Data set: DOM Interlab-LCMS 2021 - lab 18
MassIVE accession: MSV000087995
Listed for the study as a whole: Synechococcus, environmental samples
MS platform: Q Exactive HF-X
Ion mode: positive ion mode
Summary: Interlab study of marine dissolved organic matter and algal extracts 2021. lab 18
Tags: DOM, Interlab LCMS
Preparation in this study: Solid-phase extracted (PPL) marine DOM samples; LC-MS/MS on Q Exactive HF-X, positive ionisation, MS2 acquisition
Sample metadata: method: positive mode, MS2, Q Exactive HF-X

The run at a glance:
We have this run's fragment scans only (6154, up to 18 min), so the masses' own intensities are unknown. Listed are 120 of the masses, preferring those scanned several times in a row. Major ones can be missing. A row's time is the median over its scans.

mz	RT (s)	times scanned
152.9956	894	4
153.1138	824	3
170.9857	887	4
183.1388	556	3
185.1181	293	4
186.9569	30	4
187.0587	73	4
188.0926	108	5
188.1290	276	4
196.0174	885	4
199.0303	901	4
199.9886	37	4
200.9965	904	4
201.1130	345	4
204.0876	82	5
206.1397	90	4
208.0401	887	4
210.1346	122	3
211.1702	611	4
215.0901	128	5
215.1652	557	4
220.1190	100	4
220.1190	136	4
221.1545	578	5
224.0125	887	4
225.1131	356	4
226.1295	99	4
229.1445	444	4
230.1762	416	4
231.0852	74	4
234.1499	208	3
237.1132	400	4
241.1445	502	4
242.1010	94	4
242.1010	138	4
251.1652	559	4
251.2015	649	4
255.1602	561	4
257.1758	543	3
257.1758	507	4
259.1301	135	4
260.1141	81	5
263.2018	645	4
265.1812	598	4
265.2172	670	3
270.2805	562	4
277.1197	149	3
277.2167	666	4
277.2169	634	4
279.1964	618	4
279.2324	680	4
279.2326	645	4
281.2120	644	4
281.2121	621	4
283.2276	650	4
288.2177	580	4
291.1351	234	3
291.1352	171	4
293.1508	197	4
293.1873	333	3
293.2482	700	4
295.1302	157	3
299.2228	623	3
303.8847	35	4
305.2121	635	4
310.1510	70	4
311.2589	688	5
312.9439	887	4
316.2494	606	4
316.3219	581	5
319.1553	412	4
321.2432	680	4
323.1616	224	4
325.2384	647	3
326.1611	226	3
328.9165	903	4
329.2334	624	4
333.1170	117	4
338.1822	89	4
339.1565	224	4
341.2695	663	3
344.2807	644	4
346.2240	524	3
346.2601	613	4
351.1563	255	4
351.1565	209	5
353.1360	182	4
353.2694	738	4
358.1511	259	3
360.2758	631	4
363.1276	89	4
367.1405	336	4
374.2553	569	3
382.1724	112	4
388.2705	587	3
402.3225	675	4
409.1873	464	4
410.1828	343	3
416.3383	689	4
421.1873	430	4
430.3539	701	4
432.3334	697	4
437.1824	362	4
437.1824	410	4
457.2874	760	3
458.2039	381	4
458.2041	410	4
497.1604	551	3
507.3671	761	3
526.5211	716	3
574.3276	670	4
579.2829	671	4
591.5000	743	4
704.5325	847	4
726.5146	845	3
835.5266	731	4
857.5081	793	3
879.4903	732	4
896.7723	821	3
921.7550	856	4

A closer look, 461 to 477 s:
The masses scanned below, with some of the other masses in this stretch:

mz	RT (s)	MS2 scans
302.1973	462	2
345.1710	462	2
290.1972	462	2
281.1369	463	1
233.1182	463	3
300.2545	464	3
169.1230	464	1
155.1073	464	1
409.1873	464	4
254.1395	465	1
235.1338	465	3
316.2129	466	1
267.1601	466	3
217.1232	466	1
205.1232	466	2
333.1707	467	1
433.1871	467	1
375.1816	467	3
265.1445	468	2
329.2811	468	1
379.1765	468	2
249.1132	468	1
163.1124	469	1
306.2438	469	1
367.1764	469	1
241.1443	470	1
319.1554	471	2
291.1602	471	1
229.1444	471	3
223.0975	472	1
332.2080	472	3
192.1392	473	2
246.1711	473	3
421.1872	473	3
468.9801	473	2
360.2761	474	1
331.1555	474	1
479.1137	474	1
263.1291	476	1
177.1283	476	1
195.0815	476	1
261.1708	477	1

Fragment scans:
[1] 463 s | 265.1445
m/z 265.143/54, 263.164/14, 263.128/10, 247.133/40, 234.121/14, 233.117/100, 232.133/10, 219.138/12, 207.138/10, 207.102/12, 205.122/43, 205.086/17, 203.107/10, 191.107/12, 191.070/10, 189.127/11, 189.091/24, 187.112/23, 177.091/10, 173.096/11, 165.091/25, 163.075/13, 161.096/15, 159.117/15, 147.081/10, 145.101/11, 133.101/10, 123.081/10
Composition C15H21O4+; not identified further. (p = 1.00).
Peak assignments: 265.143 C15H21O4+ precursor; 247.133 C15H19O3+ (loss of H2O); 233.117 C14H17O3+ (loss of CH4O); 219.138 C14H19O2+ (loss of CH2O2); 207.138 C13H19O2+ (loss of C2H2O2); 207.102 C12H15O3+ (loss of C3H6O); 205.122 C13H17O2+ (loss of C2H4O2); 205.086 C12H13O3+ (loss of C3H8O); 203.107 C13H15O2+ (loss of C2H6O2); 191.107 C12H15O2+ (loss of C3H6O2); 191.070 C11H11O3+ (loss of C4H10O); 189.127 C13H17O+ (loss of C2H4O3); 189.091 C12H13O2+ (loss of C3H8O2); 187.112 C13H15O+ (loss of C2H6O3); 177.091 C11H13O2+ (loss of C4H8O2); 173.096 C12H13O+ (loss of C3H8O3); 165.091 C10H13O2+ (loss of C5H8O2); 163.075 C10H11O2+ (loss of C5H10O2); 161.096 C11H13O+ (loss of C4H8O3); 159.117 C12H15+ (loss of C3H6O4); 147.081 C10H11O+ (loss of C5H10O3); 145.101 C11H13+ (loss of C4H8O4); 133.101 C10H13+ (loss of C5H8O4); 123.081 C8H11O+ (loss of C7H10O3)

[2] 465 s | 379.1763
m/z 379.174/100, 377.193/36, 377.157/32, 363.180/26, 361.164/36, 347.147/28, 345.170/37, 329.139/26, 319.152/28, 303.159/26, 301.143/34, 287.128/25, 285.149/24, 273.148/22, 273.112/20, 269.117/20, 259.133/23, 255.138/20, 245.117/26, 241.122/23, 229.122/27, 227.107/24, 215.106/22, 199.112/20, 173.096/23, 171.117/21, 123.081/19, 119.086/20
Likely formula C20H26O7 ([M+H]+, ion C20H27O7+). (p = 0.94).
Peak assignments: 379.174 C20H27O7+ precursor; 361.164 C20H25O6+ (loss of H2O); 329.139 C19H21O5+; 303.159 C18H23O4+ (loss of C2H4O3); 301.143 C18H21O4+ (loss of C2H6O3); 287.128 C17H19O4+ (loss of C3H8O3); 285.149 C18H21O3+ (loss of C2H6O4); 273.148 C17H21O3+ (loss of C3H6O4); 273.112 C16H17O4+ (loss of C4H10O3); 269.117 C17H17O3+; 259.133 C16H19O3+ (loss of C4H8O4); 255.138 C17H19O2+ (loss of C3H8O5); 245.117 C15H17O3+ (loss of C5H10O4); 241.122 C16H17O2+ (loss of C4H10O5); 229.122 C15H17O2+ (loss of C5H10O5); 227.107 C15H15O2+ (loss of C5H12O5); 215.106 C14H15O2+ (loss of C6H12O5); 199.112 C14H15O+ (loss of C6H12O6); 173.096 C12H13O+; 171.117 C13H15+; 123.081 C8H11O+; 119.086 C9H11+

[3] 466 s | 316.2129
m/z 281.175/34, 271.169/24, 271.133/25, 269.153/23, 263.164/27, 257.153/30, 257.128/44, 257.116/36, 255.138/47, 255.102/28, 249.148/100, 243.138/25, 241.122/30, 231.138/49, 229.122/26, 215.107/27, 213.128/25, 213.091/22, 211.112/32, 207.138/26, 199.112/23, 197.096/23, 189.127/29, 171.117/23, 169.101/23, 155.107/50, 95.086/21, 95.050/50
Composition C16H30NO5+; not identified further. (p = 0.90).
Peak assignments: 281.175 C16H25O4+ (loss of H2O + NH3); 263.164 C16H23O3+ (loss of 2 H2O + NH3); 249.148 C15H21O3+; 231.138 C15H19O2+; 213.128 C15H17O+; 207.138 C13H19O2+; 199.112 C14H15O+; 189.127 C13H17O+; 171.117 C13H15+; 169.101 C13H13+; 155.107 C9H15O2+ (loss of C7H15NO3); 95.086 C7H11+; 95.050 C6H7O+

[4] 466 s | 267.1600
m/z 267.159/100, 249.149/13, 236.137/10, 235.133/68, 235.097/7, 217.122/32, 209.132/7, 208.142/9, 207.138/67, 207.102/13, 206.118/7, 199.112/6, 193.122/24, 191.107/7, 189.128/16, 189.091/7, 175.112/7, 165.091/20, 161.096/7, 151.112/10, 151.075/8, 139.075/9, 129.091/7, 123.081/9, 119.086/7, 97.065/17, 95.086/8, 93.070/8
Composition C15H23O4+; not identified further. (p = 1.00).
Peak assignments: 267.159 C15H23O4+ precursor; 249.149 C15H21O3+ (loss of H2O); 235.133 C14H19O3+ (loss of CH4O); 217.122 C14H17O2+; 207.138 C13H19O2+ (loss of C2H4O2); 207.102 C12H15O3+ (loss of C3H8O); 199.112 C14H15O+; 193.122 C12H17O2+ (loss of C3H6O2); 191.107 C12H15O2+ (loss of C3H8O2); 189.128 C13H17O+ (loss of C2H6O3); 189.091 C12H13O2+; 175.112 C12H15O+ (loss of C3H8O3); 165.091 C10H13O2+ (loss of C5H10O2); 161.096 C11H13O+ (loss of C4H10O3); 151.112 C10H15O+ (loss of C5H8O3); 151.075 C9H11O2+ (loss of C6H12O2); 139.075 C8H11O2+ (loss of C7H12O2); 129.091 C7H13O2+ (loss of C8H10O2); 123.081 C8H11O+ (loss of C7H12O3); 119.086 C9H11+ (loss of C6H12O4); 97.065 C6H9O+ (loss of C9H14O3); 95.086 C7H11+ (loss of C8H12O4); 93.070 C7H9+ (loss of C8H14O4)

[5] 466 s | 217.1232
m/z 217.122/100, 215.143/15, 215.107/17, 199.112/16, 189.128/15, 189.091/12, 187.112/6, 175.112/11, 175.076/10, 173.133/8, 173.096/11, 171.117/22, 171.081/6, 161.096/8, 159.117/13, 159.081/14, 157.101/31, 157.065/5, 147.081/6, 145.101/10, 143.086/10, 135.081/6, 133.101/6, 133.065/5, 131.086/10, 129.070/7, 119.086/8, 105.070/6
Composition C14H17O2+; not identified further. (p = 1.00).
Peak assignments: 217.122 C14H17O2+ precursor; 199.112 C14H15O+ (loss of H2O); 189.128 C13H17O+ (loss of CO); 189.091 C12H13O2+ (loss of C2H4); 187.112 C13H15O+ (loss of CH2O); 175.112 C12H15O+ (loss of C2H2O); 175.076 C11H11O2+ (loss of C3H6); 173.133 C13H17+ (loss of CO2); 173.096 C12H13O+ (loss of C2H4O); 171.117 C13H15+ (loss of CH2O2); 171.081 C12H11O+ (loss of C2H6O); 161.096 C11H13O+ (loss of C3H4O); 159.117 C12H15+ (loss of C2H2O2); 159.081 C11H11O+ (loss of C3H6O); 157.101 C12H13+ (loss of C2H4O2); 157.065 C11H9O+ (loss of C3H8O); 147.081 C10H11O+ (loss of C4H6O); 145.101 C11H13+ (loss of C3H4O2); 143.086 C11H11+ (loss of C3H6O2); 135.081 C9H11O+ (loss of C5H6O); 133.101 C10H13+ (loss of C4H4O2); 133.065 C9H9O+ (loss of C5H8O); 131.086 C10H11+ (loss of C4H6O2); 129.070 C10H9+ (loss of C4H8O2); 119.086 C9H11+ (loss of C5H6O2); 105.070 C8H9+ (loss of C6H8O2)

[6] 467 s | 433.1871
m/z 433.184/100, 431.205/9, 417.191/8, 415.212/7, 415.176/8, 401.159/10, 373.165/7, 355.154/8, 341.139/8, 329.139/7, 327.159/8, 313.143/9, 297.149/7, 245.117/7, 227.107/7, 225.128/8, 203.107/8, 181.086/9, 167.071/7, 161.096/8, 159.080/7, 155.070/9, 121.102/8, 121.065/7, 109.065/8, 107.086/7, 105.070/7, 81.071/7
Tentatively Salvinorin A, COC(=O)C1CC(OC(C)=O)C(=O)C2C1(C)CCC1C(=O)OC(c3ccoc3)CC12C (C23H28O8, [M+H]+). (p = 0.61).
Peak assignments: 433.184 C23H29O8+ precursor; 415.176 C23H27O7+ (loss of H2O); 401.159 C22H25O7+ (loss of CH4O); 373.165 C21H25O6+ (loss of C2H4O2); 355.154 C21H23O5+ (loss of C2H6O3); 341.139 C20H21O5+ (loss of C3H8O3); 329.139 C19H21O5+ (loss of C4H8O3); 327.159 C20H23O4+ (loss of C3H6O4); 313.143 C19H21O4+ (loss of C4H8O4); 297.149 C19H21O3+ (loss of C4H8O5); 245.117 C15H17O3+ (loss of C8H12O5); 227.107 C15H15O2+; 225.128 C16H17O+; 203.107 C13H15O2+; 181.086 C10H13O3+; 167.071 C9H11O3+; 161.096 C11H13O+; 159.080 C11H11O+; 155.070 C8H11O3+; 121.065 C8H9O+; 109.065 C7H9O+; 107.086 C8H11+; 105.070 C8H9+; 81.071 C6H9+
Possible structures for C23H28O8 [M+H]+ (probability): Salvinorin A, COC(=O)C1CC(OC(C)=O)C(=O)C2C1(C)CCC1C(=O)OC(c3ccoc3)CC12C 61%; COC(=O)C1=CCC23CCC(C(C)(C=CC=C(C)C(=O)O)OC2=O)C3(C(=O)OC)CC1 3%; C=C(C)C1CC=C2C(=O)OC(CC(C)(O)C=C3C=C(C=O)C(OC)(C1)O3)C2OC(C)=O (in silico) 3%; none of these 33%

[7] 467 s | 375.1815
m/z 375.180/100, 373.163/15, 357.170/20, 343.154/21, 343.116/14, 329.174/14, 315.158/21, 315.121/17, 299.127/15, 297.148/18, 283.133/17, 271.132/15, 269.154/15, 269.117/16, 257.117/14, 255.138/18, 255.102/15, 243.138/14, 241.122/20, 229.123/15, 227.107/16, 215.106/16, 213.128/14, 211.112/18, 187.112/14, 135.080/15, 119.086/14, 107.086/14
Composition C21H27O6+; not identified further. (p = 0.99).
Peak assignments: 375.180 C21H27O6+ precursor; 357.170 C21H25O5+ (loss of H2O); 343.154 C20H23O5+ (loss of CH4O); 329.174 C20H25O4+ (loss of CH2O2); 299.127 C18H19O4+ (loss of C3H8O2); 297.148 C19H21O3+ (loss of C2H6O3); 283.133 C18H19O3+ (loss of C3H8O3); 271.132 C17H19O3+ (loss of C4H8O3); 269.154 C18H21O2+ (loss of C3H6O4); 269.117 C17H17O3+ (loss of C4H10O3); 257.117 C16H17O3+ (loss of C5H10O3); 255.138 C17H19O2+ (loss of C4H8O4); 255.102 C16H15O3+ (loss of C5H12O3); 243.138 C16H19O2+ (loss of C5H8O4); 241.122 C16H17O2+ (loss of C5H10O4); 229.123 C15H17O2+ (loss of C6H10O4); 227.107 C15H15O2+ (loss of C6H12O4); 215.106 C14H15O2+ (loss of C7H12O4); 213.128 C15H17O+ (loss of C6H10O5); 211.112 C15H15O+ (loss of C6H12O5); 187.112 C13H15O+ (loss of C8H12O5); 135.080 C9H11O+; 119.086 C9H11+; 107.086 C8H11+

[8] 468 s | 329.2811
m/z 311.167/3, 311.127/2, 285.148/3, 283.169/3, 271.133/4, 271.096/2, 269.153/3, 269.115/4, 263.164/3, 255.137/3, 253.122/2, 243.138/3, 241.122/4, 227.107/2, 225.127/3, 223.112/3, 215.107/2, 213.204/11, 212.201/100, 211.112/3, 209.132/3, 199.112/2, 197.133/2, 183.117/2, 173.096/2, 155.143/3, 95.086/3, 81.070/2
Composition C18H37N2O3+; not identified further. (p = 0.95).
Peak assignments: 212.201 C13H26NO+ (loss of C5H11NO2)

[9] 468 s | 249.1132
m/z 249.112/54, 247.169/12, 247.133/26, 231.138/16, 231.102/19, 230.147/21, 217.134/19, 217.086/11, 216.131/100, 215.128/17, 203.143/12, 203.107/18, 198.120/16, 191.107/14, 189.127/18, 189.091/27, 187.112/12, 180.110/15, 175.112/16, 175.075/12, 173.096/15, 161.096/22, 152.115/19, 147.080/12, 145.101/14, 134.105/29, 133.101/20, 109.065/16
Best ion formula, uncertain: C14H17O4+.

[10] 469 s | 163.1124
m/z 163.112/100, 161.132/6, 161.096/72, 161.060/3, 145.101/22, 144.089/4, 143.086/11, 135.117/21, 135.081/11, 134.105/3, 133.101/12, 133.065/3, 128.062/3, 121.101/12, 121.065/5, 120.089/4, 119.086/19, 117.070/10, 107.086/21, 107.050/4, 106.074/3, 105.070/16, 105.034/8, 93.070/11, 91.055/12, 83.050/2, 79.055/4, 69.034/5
Composition C11H15O+; not identified further. (p = 1.00).
Peak assignments: 163.112 C11H15O+ precursor; 145.101 C11H13+ (loss of H2O); 135.117 C10H15+ (loss of CO); 135.081 C9H11O+ (loss of C2H4); 133.101 C10H13+ (loss of CH2O); 133.065 C9H9O+ (loss of C2H6); 121.065 C8H9O+ (loss of C3H6); 119.086 C9H11+ (loss of C2H4O); 117.070 C9H9+ (loss of C2H6O); 107.086 C8H11+ (loss of C3H4O); 107.050 C7H7O+ (loss of C4H8); 105.070 C8H9+ (loss of C3H6O); 105.034 C7H5O+ (loss of C4H10); 93.070 C7H9+ (loss of C4H6O); 91.055 C7H7+ (loss of C4H8O); 79.055 C6H7+ (loss of C5H8O); 69.034 C4H5O+ (loss of C7H10)

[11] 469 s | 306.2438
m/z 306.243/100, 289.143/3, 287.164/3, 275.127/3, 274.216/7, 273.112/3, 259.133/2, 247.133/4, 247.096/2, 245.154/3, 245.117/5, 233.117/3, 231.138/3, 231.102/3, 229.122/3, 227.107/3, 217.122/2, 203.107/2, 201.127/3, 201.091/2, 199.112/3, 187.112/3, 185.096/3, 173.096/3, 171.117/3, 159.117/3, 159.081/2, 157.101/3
Composition C19H32NO2+; not identified further.

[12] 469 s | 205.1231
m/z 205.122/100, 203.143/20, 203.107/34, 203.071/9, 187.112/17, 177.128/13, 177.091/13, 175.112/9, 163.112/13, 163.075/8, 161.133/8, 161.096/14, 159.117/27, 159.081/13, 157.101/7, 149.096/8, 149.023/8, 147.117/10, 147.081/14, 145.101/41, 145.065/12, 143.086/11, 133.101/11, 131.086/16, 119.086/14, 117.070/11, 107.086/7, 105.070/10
Composition C13H17O2+; not identified further. (p = 0.99).
Peak assignments: 205.122 C13H17O2+ precursor; 187.112 C13H15O+ (loss of H2O); 177.128 C12H17O+ (loss of CO); 177.091 C11H13O2+ (loss of C2H4); 175.112 C12H15O+ (loss of CH2O); 163.112 C11H15O+ (loss of C2H2O); 163.075 C10H11O2+ (loss of C3H6); 161.133 C12H17+ (loss of CO2); 161.096 C11H13O+ (loss of C2H4O); 159.117 C12H15+ (loss of CH2O2); 159.081 C11H11O+ (loss of C2H6O); 157.101 C12H13+ (loss of CH4O2); 149.096 C10H13O+ (loss of C3H4O); 147.117 C11H15+ (loss of C2H2O2); 147.081 C10H11O+ (loss of C3H6O); 145.101 C11H13+ (loss of C2H4O2); 145.065 C10H9O+ (loss of C3H8O); 143.086 C11H11+ (loss of C2H6O2); 133.101 C10H13+ (loss of C3H4O2); 131.086 C10H11+ (loss of C3H6O2); 119.086 C9H11+ (loss of C4H6O2); 117.070 C9H9+ (loss of C4H8O2); 107.086 C8H11+ (loss of C5H6O2); 105.070 C8H9+ (loss of C5H8O2)

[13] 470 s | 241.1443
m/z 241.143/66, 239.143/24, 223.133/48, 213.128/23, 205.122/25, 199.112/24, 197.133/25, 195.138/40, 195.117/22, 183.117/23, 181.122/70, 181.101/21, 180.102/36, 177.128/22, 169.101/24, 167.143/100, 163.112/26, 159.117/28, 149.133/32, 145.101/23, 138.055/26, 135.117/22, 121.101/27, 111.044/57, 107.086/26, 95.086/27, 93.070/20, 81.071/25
Composition C13H21O4+; not identified further. (p = 0.99).
Peak assignments: 241.143 C13H21O4+ precursor; 223.133 C13H19O3+ (loss of H2O); 205.122 C13H17O2+ (loss of 2 H2O); 195.138 C12H19O2+ (loss of CH2O2); 181.122 C11H17O2+ (loss of C2H4O2); 177.128 C12H17O+ (loss of CH2O2 + H2O); 169.101 C13H13+; 167.143 C11H19O+ (loss of C2H2O3); 163.112 C11H15O+ (loss of C2H6O3); 159.117 C12H15+; 149.133 C11H17+ (loss of C2H4O4); 145.101 C11H13+; 135.117 C10H15+ (loss of C3H6O4); 111.044 C6H7O2+ (loss of C7H14O2); 107.086 C8H11+ (loss of C5H10O4); 95.086 C7H11+ (loss of C6H10O4); 93.070 C7H9+ (loss of C6H12O4); 81.071 C6H9+ (loss of C7H12O4)

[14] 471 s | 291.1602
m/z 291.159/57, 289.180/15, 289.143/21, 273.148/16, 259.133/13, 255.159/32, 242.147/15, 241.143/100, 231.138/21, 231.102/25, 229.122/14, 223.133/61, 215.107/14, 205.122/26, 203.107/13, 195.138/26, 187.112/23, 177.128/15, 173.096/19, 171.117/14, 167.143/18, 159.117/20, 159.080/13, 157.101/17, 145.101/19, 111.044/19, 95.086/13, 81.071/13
Likely formula C17H22O4 ([M+H]+, ion C17H23O4+). (p = 0.83).
Peak assignments: 291.159 C17H23O4+ precursor; 273.148 C17H21O3+ (loss of H2O); 259.133 C16H19O3+ (loss of CH4O); 241.143 C13H21O4+ (loss of C4H2); 231.138 C15H19O2+ (loss of C2H4O2); 231.102 C14H15O3+ (loss of C3H8O); 229.122 C15H17O2+ (loss of C2H6O2); 223.133 C13H19O3+ (loss of C4H4O); 215.107 C14H15O2+ (loss of C3H8O2); 205.122 C13H17O2+ (loss of C4H6O2); 203.107 C13H15O2+ (loss of C4H8O2); 195.138 C12H19O2+ (loss of C5H4O2); 187.112 C13H15O+ (loss of C4H8O3); 177.128 C12H17O+ (loss of C5H6O3); 173.096 C12H13O+ (loss of C5H10O3); 171.117 C13H15+ (loss of C4H8O4); 167.143 C11H19O+ (loss of C6H4O3); 159.117 C12H15+ (loss of C5H8O4); 159.080 C11H11O+ (loss of C6H12O3); 157.101 C12H13+ (loss of C5H10O4); 145.101 C11H13+ (loss of C6H10O4); 111.044 C6H7O2+ (loss of C11H16O2); 95.086 C7H11+ (loss of C10H12O4); 81.071 C6H9+

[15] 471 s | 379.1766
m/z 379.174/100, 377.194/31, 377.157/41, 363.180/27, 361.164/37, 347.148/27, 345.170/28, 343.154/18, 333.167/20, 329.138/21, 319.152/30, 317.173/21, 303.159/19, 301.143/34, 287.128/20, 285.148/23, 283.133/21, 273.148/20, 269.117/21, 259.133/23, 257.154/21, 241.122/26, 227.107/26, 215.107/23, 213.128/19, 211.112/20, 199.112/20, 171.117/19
Likely formula C20H26O7 ([M+H]+, ion C20H27O7+). (p = 0.96).
Peak assignments: 379.174 C20H27O7+ precursor; 361.164 C20H25O6+ (loss of H2O); 347.148 C19H23O6+ (loss of CH4O); 343.154 C20H23O5+ (loss of 2 H2O); 329.138 C19H21O5+; 303.159 C18H23O4+ (loss of C2H4O3); 301.143 C18H21O4+ (loss of C2H6O3); 287.128 C17H19O4+ (loss of C3H8O3); 285.148 C18H21O3+ (loss of C2H6O4); 283.133 C18H19O3+; 273.148 C17H21O3+ (loss of C3H6O4); 269.117 C17H17O3+; 259.133 C16H19O3+ (loss of C4H8O4); 257.154 C17H21O2+ (loss of C3H6O5); 241.122 C16H17O2+ (loss of C4H10O5); 227.107 C15H15O2+ (loss of C5H12O5); 215.107 C14H15O2+ (loss of C6H12O5); 213.128 C15H17O+ (loss of C5H10O6); 211.112 C15H15O+ (loss of C5H12O6); 199.112 C14H15O+ (loss of C6H12O6); 171.117 C13H15+

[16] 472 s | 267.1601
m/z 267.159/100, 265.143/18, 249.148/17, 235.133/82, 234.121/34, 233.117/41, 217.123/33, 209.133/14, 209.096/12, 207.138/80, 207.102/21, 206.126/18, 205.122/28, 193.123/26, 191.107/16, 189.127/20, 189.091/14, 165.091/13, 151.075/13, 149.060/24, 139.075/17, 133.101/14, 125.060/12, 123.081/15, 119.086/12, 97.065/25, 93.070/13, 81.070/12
Likely formula C15H22O4 ([M+H]+, ion C15H23O4+). (p = 0.89).
Peak assignments: 267.159 C15H23O4+ precursor; 249.148 C15H21O3+ (loss of H2O); 235.133 C14H19O3+ (loss of CH4O); 233.117 C14H17O3+; 217.123 C14H17O2+; 207.138 C13H19O2+ (loss of C2H4O2); 207.102 C12H15O3+ (loss of C3H8O); 205.122 C13H17O2+ (loss of C2H6O2); 193.123 C12H17O2+ (loss of C3H6O2); 191.107 C12H15O2+ (loss of C3H8O2); 189.127 C13H17O+ (loss of C2H6O3); 189.091 C12H13O2+; 165.091 C10H13O2+ (loss of C5H10O2); 151.075 C9H11O2+ (loss of C6H12O2); 149.060 C9H9O2+ (loss of C6H14O2); 139.075 C8H11O2+ (loss of C7H12O2); 133.101 C10H13+ (loss of C5H10O4); 125.060 C7H9O2+ (loss of C8H14O2); 123.081 C8H11O+ (loss of C7H12O3); 119.086 C9H11+ (loss of C6H12O4); 97.065 C6H9O+ (loss of C9H14O3); 93.070 C7H9+ (loss of C8H14O4); 81.070 C6H9+ (loss of C9H14O4)

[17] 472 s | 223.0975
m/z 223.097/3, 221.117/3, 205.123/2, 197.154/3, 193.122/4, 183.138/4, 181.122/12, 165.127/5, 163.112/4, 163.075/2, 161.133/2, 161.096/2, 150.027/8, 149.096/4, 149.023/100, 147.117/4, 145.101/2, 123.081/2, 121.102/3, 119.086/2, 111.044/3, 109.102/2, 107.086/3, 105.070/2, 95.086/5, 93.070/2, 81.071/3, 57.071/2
Tentatively Monobutyl phthalate, CCCCOC(=O)c1ccccc1C(=O)O (C12H14O4, [M+H]+). (p = 0.56).
Peak assignments: 223.097 C12H15O4+ precursor; 149.023 C8H5O3+ (loss of C4H10O); 95.086 C7H11+ (loss of C5H4O4)
Possible structures for C12H14O4 [M+H]+ (probability): Monobutyl phthalate, CCCCOC(=O)c1ccccc1C(=O)O 56%; Diethyl phthalate, CCOC(=O)c1ccccc1C(=O)OCC 27%; none of these 17%

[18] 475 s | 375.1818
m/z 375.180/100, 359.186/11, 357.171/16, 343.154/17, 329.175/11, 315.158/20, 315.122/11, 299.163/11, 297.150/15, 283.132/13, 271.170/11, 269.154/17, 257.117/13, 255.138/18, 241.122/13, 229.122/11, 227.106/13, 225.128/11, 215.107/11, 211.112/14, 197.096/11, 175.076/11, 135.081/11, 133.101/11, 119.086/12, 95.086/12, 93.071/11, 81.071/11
Likely formula C21H26O6 ([M+H]+, ion C21H27O6+). (p = 0.87).
Peak assignments: 375.180 C21H27O6+ precursor; 357.171 C21H25O5+ (loss of H2O); 343.154 C20H23O5+ (loss of CH4O); 329.175 C20H25O4+ (loss of CH2O2); 315.158 C19H23O4+ (loss of C2H4O2); 315.122 C18H19O5+ (loss of C3H8O); 299.163 C19H23O3+ (loss of C2H4O3); 297.150 C19H21O3+ (loss of C2H6O3); 283.132 C18H19O3+ (loss of C3H8O3); 271.170 C18H23O2+ (loss of C3H4O4); 269.154 C18H21O2+ (loss of C3H6O4); 257.117 C16H17O3+ (loss of C5H10O3); 255.138 C17H19O2+ (loss of C4H8O4); 241.122 C16H17O2+ (loss of C5H10O4); 229.122 C15H17O2+ (loss of C6H10O4); 227.106 C15H15O2+ (loss of C6H12O4); 225.128 C16H17O+ (loss of C5H10O5); 215.107 C14H15O2+ (loss of C7H12O4); 211.112 C15H15O+ (loss of C6H12O5); 197.096 C14H13O+ (loss of C7H14O5); 175.076 C11H11O2+; 135.081 C9H11O+; 133.101 C10H13+; 119.086 C9H11+; 95.086 C7H11+; 93.071 C7H9+; 81.071 C6H9+

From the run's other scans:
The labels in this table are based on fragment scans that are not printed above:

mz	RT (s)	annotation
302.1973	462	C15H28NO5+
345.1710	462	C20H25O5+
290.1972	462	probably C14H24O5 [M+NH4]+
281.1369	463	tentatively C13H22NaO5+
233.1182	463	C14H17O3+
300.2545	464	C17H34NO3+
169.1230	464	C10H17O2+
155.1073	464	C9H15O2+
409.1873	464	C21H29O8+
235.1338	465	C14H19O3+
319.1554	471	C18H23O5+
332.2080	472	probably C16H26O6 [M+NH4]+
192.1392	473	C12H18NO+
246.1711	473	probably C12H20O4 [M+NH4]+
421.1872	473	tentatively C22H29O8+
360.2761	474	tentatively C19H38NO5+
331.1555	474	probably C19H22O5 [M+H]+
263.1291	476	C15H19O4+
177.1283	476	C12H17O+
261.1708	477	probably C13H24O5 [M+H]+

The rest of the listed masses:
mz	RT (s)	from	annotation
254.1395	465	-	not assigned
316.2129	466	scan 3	C16H30NO5+
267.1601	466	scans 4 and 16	probably C15H22O4 [M+H]+
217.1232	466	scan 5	C14H17O2+
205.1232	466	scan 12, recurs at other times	C13H17O2+ (perhaps background, or a peak's tail)
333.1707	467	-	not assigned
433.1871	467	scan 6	tentatively Salvinorin A, C23H28O8 [M+H]+
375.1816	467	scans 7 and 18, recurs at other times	probably C21H26O6 [M+H]+ (perhaps background, or a peak's tail)
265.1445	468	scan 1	C15H21O4+
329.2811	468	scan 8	C18H37N2O3+
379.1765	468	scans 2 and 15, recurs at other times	probably C20H26O7 [M+H]+ (perhaps background, or a peak's tail)
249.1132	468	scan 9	tentatively C14H17O4+
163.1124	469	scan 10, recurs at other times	C11H15O+ (perhaps background, or a peak's tail)
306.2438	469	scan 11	probably C19H32NO2+
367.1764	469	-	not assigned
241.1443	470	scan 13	C13H21O4+
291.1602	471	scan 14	probably C17H22O4 [M+H]+
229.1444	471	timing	probably [M+H]+ of the molecule that gives 246.1711 (C12H20O4)
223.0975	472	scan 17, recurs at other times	tentatively Monobutyl phthalate, C12H14O4 [M+H]+, usually a lab contaminant (perhaps background, or a peak's tail)
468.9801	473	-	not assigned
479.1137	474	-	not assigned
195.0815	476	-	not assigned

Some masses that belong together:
- At 473 s, 2 masses probably come from one molecule, C12H20O4: 246.1711 [M+NH4]+ and 229.1444 [M+H]+.